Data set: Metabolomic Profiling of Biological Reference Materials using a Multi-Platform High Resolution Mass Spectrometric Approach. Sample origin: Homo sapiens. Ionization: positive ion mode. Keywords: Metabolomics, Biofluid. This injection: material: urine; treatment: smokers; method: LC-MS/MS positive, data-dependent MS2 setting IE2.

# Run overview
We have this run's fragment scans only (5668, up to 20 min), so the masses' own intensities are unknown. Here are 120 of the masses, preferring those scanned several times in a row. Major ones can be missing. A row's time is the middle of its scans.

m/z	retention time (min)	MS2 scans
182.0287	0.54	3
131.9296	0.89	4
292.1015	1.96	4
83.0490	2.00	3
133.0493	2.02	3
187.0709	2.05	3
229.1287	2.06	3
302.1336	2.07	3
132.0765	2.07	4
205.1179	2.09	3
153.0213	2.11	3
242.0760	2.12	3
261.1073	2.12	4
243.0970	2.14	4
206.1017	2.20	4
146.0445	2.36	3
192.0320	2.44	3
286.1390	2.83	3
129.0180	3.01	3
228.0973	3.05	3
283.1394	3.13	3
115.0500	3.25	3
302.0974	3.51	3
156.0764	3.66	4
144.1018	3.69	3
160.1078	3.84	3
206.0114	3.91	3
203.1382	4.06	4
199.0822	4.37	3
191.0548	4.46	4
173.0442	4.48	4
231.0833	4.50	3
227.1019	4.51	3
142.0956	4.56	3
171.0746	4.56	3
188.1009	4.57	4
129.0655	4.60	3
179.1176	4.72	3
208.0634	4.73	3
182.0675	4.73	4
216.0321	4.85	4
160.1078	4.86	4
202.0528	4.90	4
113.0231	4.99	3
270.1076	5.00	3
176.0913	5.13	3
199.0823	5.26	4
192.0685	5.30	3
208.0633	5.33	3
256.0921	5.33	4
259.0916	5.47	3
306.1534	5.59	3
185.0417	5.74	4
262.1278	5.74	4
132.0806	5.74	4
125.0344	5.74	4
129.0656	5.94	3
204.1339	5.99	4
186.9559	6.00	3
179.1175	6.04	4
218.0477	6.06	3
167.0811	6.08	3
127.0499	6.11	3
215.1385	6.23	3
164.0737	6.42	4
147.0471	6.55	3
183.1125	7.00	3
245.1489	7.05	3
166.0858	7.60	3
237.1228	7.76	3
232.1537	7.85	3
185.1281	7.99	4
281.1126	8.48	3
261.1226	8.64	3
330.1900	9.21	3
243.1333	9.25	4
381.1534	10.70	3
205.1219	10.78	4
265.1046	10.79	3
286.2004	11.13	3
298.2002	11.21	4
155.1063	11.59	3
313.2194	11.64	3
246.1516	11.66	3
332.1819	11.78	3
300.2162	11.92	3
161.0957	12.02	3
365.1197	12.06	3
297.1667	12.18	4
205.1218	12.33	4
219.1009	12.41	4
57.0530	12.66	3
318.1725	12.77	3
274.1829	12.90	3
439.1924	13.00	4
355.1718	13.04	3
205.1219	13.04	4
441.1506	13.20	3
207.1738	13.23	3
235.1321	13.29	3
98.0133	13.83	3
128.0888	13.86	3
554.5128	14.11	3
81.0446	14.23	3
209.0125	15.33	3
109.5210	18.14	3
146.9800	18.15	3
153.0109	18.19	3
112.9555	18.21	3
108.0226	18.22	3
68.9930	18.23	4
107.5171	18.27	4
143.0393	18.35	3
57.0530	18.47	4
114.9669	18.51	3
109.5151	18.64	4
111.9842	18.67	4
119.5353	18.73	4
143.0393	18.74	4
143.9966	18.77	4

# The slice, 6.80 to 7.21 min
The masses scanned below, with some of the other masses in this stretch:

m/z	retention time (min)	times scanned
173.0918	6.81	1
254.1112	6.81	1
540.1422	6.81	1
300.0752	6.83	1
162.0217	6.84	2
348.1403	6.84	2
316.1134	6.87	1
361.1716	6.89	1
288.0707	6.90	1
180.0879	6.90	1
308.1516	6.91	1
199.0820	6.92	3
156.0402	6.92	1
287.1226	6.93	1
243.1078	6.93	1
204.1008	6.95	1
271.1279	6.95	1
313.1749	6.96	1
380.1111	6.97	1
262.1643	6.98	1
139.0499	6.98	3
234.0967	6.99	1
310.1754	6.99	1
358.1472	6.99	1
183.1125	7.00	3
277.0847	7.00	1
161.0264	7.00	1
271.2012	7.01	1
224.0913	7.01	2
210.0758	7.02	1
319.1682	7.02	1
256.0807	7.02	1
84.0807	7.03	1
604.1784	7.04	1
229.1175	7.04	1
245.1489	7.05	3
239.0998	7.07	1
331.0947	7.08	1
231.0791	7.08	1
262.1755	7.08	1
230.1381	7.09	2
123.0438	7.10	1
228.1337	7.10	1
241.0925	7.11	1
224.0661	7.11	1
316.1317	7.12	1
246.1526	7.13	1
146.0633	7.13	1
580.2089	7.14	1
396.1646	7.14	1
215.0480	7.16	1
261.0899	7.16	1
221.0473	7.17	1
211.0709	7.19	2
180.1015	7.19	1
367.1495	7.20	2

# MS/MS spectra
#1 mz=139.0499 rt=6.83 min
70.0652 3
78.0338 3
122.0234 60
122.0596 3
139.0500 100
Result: Ion formula C6H7N2O2+; adduct and structure open. Estimated probability 1.00.
Annotated peaks: 78.0338 C5H4N+ (loss of CH3NO2); 122.0234 C6H4NO2+ (loss of NH3); 139.0500 C6H7N2O2+ precursor

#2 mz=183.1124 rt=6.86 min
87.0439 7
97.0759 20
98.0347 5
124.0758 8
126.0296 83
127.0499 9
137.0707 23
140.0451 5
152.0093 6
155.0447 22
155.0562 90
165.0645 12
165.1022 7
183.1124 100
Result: Ion formula C9H15N2O2+; adduct and structure open. A better scan would help confirm this.

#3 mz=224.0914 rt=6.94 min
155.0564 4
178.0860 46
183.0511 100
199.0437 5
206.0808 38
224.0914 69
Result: Ion formula probably C11H14NO4+.

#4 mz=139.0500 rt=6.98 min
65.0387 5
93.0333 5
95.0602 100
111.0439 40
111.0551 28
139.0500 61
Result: Ion formula C6H7N2O2+; adduct and structure open. Estimated probability 1.00.
Annotated peaks: 65.0387 C5H5+ (loss of CH2N2O2); 95.0602 C5H7N2+ (loss of CO2); 111.0551 C5H7N2O+ (loss of CO); 139.0500 C6H7N2O2+ precursor

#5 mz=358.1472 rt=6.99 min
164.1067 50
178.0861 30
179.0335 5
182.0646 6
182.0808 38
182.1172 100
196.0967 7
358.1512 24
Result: Ion formula probably C16H24NO8+. Estimated probability 0.69.
Annotated peaks: 164.1067 C10H14NO+; 178.0861 C10H12NO2+; 179.0335 C9H7O4+; 182.0808 C9H12NO3+; 182.1172 C10H16NO2+; 196.0967 C10H14NO3+; 358.1512 C16H24NO8+ precursor

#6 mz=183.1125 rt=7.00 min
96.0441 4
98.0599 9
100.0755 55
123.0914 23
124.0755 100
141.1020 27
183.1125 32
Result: Ion formula C9H15N2O2+; adduct and structure open. Estimated probability 0.97.
Ranked candidates for C9H14N2O2 [M+H]+: CC(=O)NCCCN1CC=CC1=O (in silico): 9%; CC#CC(=O)NCCCNC(C)=O (in silico): 4%; something else: 87%
Annotated peaks: 96.0441 C5H6NO+ (loss of C4H9NO); 98.0599 C5H8NO+ (loss of C4H7NO); 100.0755 C5H10NO+ (loss of C4H5NO); 123.0914 C7H11N2+ (loss of C2H4O2); 124.0755 C7H10NO+ (loss of C2H5NO); 141.1020 C7H13N2O+ (loss of C2H2O); 183.1125 C9H15N2O2+ precursor

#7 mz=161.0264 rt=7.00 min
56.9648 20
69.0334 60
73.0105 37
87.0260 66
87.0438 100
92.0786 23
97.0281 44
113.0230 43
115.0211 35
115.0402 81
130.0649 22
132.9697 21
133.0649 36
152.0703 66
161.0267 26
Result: Ion formula probably C6H9O3S+. Estimated probability 0.70.
Annotated peaks: 69.0334 C4H5O+ (loss of C2H4O2S); 73.0105 C3H5S+ (loss of C3H4O3); 87.0260 C4H7S+ (loss of C2H2O3); 87.0438 C4H7O2+ (loss of C2H2OS); 97.0281 C5H5O2+ (loss of CH4OS); 113.0230 C5H5O3+ (loss of CH4S); 115.0211 C5H7OS+ (loss of CH2O2); 161.0267 C6H9O3S+ precursor

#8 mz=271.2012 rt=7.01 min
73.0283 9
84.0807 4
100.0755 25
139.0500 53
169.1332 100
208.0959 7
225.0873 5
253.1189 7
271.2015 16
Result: Small ions: 169.1332 C9H17N2O+, 100.0755 C5H10NO+, 73.0283 C3H5O2+.

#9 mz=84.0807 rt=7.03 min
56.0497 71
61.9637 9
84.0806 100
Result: Likely formula C5H9N ([M+H]+, ion C5H10N+). A better scan would help confirm this. Estimated probability 0.91.
Ranked candidates for C5H9N [M+H]+: 2-Methylbutyronitrile, CCC(C)C#N: 14%; 1-methyl-1-azaspiro[2.2]pentane, CN1CC12CC2: 4%; N-ethylcyclopropen-1-amine, CCNC1=CC1: 3%; something else: 79%
Annotated peaks: 56.0497 C3H6N+ (loss of C2H4); 84.0806 C5H10N+ precursor

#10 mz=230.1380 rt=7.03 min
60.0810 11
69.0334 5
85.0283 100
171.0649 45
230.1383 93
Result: Level 3: CAR 4:1 | C11H19NO4 | [M+H]+.
Annotated peaks: 60.0810 C3H10N+; 69.0334 C4H5O+; 85.0283 C4H5O2+; 171.0649 C8H11O4+ (loss of C3H9N); 230.1383 C11H20NO4+ precursor

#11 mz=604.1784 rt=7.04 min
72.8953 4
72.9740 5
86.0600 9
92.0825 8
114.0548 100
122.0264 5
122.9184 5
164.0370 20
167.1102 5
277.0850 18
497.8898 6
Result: Small ions: 114.0548 C5H8NO2+, 86.0600 C4H8NO+.

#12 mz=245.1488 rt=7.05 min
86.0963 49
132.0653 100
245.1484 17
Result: [M+H]+ of C11H20N2O4; probably CC(C)CC(N)C(=O)N1CC(O)CC1C(=O)O or a near isomer. Estimated probability 0.70. Class: Carboxylic acids and derivatives.
Annotated peaks: 86.0963 C5H12N+; 132.0653 C5H10NO3+; 245.1484 C11H21N2O4+ precursor

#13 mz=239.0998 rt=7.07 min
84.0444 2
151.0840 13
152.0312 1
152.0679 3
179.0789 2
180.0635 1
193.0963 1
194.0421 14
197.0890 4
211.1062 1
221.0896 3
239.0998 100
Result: Likely formula C9H16N2O4 ([M+Na]+, ion C9H16N2NaO4+). Estimated probability 0.98. Class: Carboxylic acids and derivatives.
Ranked candidates for C9H16N2O4 [M+Na]+: N-acetyltheanine, CCNC(=O)CCC(NC(C)=O)C(=O)O: 18%; something else: 82%
Annotated peaks: 84.0444 C4H6NO+; 151.0840 C6H12N2NaO+ (loss of C3H4O3); 152.0312 C5H7NNaO3+ (loss of C4H9NO); 152.0679 C6H11NNaO2+ (loss of C3H5NO2); 179.0789 C7H12N2NaO2+ (loss of C2H4O2); 180.0635 C7H11NNaO3+ (loss of C2H5NO); 194.0421 C7H9NNaO4+ (loss of C2H7N); 197.0890 C7H14N2NaO3+ (loss of C2H2O); 221.0896 C9H14N2NaO3+ (loss of H2O); 239.0998 C9H16N2NaO4+ precursor

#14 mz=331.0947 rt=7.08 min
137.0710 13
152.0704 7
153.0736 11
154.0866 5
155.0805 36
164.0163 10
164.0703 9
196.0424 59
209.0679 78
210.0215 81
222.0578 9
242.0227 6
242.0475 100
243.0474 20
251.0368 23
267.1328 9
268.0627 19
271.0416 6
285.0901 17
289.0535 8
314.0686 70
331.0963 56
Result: Likely formula C13H18N2O6S ([M+H]+, ion C13H19N2O6S+). Estimated probability 0.81. Class: Carboxylic acids and derivatives.
Annotated peaks: 137.0710 C7H9N2O+; 152.0704 C8H10NO2+; 153.0736 C9H13S+; 154.0866 C8H12NO2+; 155.0805 C7H11N2O2+; 164.0163 C8H6NOS+; 164.0703 C9H10NO2+; 196.0424 C9H10NO2S+; 209.0679 C10H11NO4+•; 210.0215 C9H8NO3S+; 222.0578 C11H12NO2S+; 242.0475 C10H12NO4S+ (loss of C3H7NO2); 251.0368 C12H11O4S+; 267.1328 C13H19N2O4+ (loss of O2S); 268.0627 C12H14NO4S+ (loss of CH5NO2); 285.0901 C12H17N2O4S+ (loss of CH2O2); 314.0686 C13H16NO6S+ (loss of NH3); 331.0963 C13H19N2O6S+ precursor

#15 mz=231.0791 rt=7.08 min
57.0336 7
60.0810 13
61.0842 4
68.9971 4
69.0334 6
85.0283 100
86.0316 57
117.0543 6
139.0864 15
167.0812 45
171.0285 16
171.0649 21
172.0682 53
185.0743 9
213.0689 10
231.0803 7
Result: Ion formula probably C9H15N2O3S+. Estimated probability 0.59.
Annotated peaks: 57.0336 C3H5O+; 60.0810 C3H10N+; 68.9971 C3HO2+; 69.0334 C4H5O+; 85.0283 C4H5O2+; 117.0543 C5H9O3+; 139.0864 C7H11N2O+ (loss of C2H4O2S); 167.0812 C8H11N2O2+ (loss of CH4OS); 185.0743 C8H13N2OS+ (loss of CH2O2); 213.0689 C9H13N2O2S+ (loss of H2O); 231.0803 C9H15N2O3S+ precursor

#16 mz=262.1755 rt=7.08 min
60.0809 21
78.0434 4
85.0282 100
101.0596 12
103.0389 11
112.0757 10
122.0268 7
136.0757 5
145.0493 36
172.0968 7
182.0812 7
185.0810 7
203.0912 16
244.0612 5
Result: Ion formula C11H24N3O4+; adduct and structure open. Another ion of the same compound would help confirm this. Estimated probability 0.92.
Annotated peaks: 60.0809 C3H10N+; 85.0282 C4H5O2+; 101.0596 C5H9O2+; 103.0389 C4H7O3+; 112.0757 C6H10NO+; 136.0757 C8H10NO+; 145.0493 C6H9O4+; 172.0968 C8H14NO3+ (loss of C3H10N2O)

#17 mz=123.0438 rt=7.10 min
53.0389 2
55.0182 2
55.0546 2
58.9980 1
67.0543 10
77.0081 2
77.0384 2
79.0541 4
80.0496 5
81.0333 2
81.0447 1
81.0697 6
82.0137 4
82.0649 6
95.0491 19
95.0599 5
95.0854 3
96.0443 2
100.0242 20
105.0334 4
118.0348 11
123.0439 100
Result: Ion formula C7H7O2+; adduct and structure open. Possibly formed in the source.

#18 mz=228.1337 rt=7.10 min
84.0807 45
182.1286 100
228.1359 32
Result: Likely formula C10H17N3O3 ([M+H]+, ion C10H18N3O3+). Estimated probability 0.82. Class: Carboxylic acids and derivatives.
Annotated peaks: 84.0807 C5H10N+; 182.1286 C9H16N3O+ (loss of CH2O2); 228.1359 C10H18N3O3+ precursor

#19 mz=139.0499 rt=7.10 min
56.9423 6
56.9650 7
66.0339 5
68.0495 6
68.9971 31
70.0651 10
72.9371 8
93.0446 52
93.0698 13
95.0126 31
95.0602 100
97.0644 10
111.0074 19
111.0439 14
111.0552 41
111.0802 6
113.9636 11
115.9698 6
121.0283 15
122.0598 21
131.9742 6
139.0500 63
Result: Likely formula C6H6N2O2 ([M+H]+, ion C6H7N2O2+). Estimated probability 0.94.
Annotated peaks: 66.0339 C4H4N+ (loss of C2H3NO2); 68.0495 C4H6N+ (loss of C2HNO2); 68.9971 C3HO2+ (loss of C3H6N2); 93.0446 C5H5N2+ (loss of CH2O2); 95.0126 C5H3O2+ (loss of CH4N2); 95.0602 C5H7N2+ (loss of CO2); 111.0552 C5H7N2O+ (loss of CO); 139.0500 C6H7N2O2+ precursor

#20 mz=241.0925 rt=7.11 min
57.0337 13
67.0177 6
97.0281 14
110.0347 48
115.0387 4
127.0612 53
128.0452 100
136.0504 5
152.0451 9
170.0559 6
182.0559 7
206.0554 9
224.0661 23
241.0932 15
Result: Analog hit: Acadesine | N=C(O)c1ncn(C2OC(CO)C(O)C2O)c1N | [M+H]+ | delta -18.0106 | -H2O. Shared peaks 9, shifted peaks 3. That gives C9H13N4O4+. The formula is firmer than the structure.
Annotated peaks: 57.0337 C3H5O+; 67.0177 C4H3O+; 97.0281 C5H5O2+; 110.0347 C4H4N3O+; 115.0387 C5H7O3+; 127.0612 C4H7N4O+; 128.0452 C4H6N3O2+; 136.0504 C6H6N3O+; 152.0451 C6H6N3O2+ (loss of C3H7NO2); 170.0559 C6H8N3O3+ (loss of C3H5NO); 206.0554 C9H8N3O3+ (loss of H2O + NH3); 224.0661 C9H10N3O4+ (loss of NH3); 241.0932 C9H13N4O4+ precursor

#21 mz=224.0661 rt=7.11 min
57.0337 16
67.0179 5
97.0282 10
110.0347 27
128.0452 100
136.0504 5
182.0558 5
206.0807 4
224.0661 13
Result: Ion formula C9H10N3O4+; adduct and structure open. Estimated probability 0.98.
Annotated peaks: 57.0337 C3H5O+; 67.0179 C4H3O+; 97.0282 C5H5O2+; 110.0347 C4H4N3O+; 128.0452 C4H6N3O2+ (loss of C5H4O2); 136.0504 C6H6N3O+ (loss of C3H4O3); 182.0558 C7H8N3O3+ (loss of C2H2O); 224.0661 C9H10N3O4+ precursor

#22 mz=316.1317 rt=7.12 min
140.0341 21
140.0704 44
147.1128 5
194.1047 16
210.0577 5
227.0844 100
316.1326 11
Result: Formula only (level 4): C13H21N3O4S, [M+H]+.
Annotated peaks: 140.0341 C6H6NO3+; 140.0704 C7H10NO2+; 147.1128 C6H15N2O2+; 194.1047 C10H14N2O2+•; 210.0577 C10H12NO2S+; 227.0844 C10H15N2O2S+ (loss of C3H7NO2); 316.1326 C13H22N3O4S+ precursor

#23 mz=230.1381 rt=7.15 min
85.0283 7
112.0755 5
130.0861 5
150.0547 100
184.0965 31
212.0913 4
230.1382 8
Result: Ion formula C11H20NO4+; adduct and structure open. Estimated probability 0.99.
Annotated peaks: 85.0283 C4H5O2+; 112.0755 C6H10NO+; 130.0861 C6H12NO2+; 150.0547 C8H8NO2+; 184.0965 C9H14NO3+ (loss of C2H6O); 230.1382 C11H20NO4+ precursor

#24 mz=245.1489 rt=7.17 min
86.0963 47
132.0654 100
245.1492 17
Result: [M+H]+ of C11H20N2O4; probably CC(C)CC(N)C(=O)N1CC(O)CC1C(=O)O or a near isomer. Estimated probability 0.70. Class: Carboxylic acids and derivatives.
Annotated peaks: 86.0963 C5H12N+; 132.0654 C5H10NO3+; 245.1492 C11H21N2O4+ precursor

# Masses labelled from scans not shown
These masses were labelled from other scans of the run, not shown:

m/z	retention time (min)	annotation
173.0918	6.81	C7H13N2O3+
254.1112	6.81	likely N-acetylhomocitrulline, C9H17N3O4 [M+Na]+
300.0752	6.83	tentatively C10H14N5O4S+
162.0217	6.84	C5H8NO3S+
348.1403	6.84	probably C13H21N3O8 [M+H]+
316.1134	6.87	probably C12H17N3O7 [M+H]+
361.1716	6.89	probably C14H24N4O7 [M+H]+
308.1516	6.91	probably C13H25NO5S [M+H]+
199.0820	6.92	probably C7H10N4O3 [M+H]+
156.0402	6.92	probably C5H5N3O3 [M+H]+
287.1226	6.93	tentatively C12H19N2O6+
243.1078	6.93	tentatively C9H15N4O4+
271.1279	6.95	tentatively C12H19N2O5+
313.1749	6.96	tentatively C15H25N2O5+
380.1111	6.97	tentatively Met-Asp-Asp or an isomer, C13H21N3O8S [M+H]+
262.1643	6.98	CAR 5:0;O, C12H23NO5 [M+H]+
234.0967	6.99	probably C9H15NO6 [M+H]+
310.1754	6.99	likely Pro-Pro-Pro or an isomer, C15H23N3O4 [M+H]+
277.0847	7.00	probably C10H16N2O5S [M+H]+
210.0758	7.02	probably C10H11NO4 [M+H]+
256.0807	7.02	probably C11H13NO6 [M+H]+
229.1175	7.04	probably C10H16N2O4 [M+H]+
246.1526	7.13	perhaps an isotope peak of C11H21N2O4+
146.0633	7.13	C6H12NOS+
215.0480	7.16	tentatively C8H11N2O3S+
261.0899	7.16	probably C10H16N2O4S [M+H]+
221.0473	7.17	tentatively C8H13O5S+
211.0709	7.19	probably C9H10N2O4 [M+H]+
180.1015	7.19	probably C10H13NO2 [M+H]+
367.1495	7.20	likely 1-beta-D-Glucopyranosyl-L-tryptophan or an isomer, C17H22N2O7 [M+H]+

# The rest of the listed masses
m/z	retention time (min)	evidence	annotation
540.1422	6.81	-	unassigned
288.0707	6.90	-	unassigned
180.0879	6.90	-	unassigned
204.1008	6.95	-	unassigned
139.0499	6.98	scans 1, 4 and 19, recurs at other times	probably C6H6N2O2 [M+H]+ (perhaps background, or a peak's tail)
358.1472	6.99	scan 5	tentatively C16H24NO8+
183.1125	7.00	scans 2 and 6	probably C9H15N2O2+
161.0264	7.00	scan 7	tentatively C6H9O3S+
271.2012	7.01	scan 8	unassigned
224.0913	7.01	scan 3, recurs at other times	tentatively C11H14NO4+ (perhaps background, or a peak's tail)
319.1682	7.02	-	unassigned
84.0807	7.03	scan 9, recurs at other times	probably C5H9N [M+H]+ (perhaps background, or a peak's tail)
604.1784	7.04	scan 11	unassigned
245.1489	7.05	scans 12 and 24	likely CC(C)CC(N)C(=O)N1CC(O)CC1C(=O)O or an isomer, C11H20N2O4 [M+H]+
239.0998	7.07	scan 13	probably C9H16N2O4 [M+Na]+
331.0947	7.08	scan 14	probably C13H18N2O6S [M+H]+
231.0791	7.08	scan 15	tentatively C9H15N2O3S+
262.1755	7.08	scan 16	probably C11H24N3O4+
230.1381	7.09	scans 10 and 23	CAR 4:1, C11H19NO4 [M+H]+
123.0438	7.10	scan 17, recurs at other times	probably C7H7O2+ (perhaps background, or a peak's tail)
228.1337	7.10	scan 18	probably C10H17N3O3 [M+H]+
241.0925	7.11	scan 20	C9H13N4O4+
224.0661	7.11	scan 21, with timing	C9H10N3O4+, though it may just be [M+2Na-H]+ of the molecule that gives 180.1015 (C10H13NO2)
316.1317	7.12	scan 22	probably C13H21N3O4S [M+H]+
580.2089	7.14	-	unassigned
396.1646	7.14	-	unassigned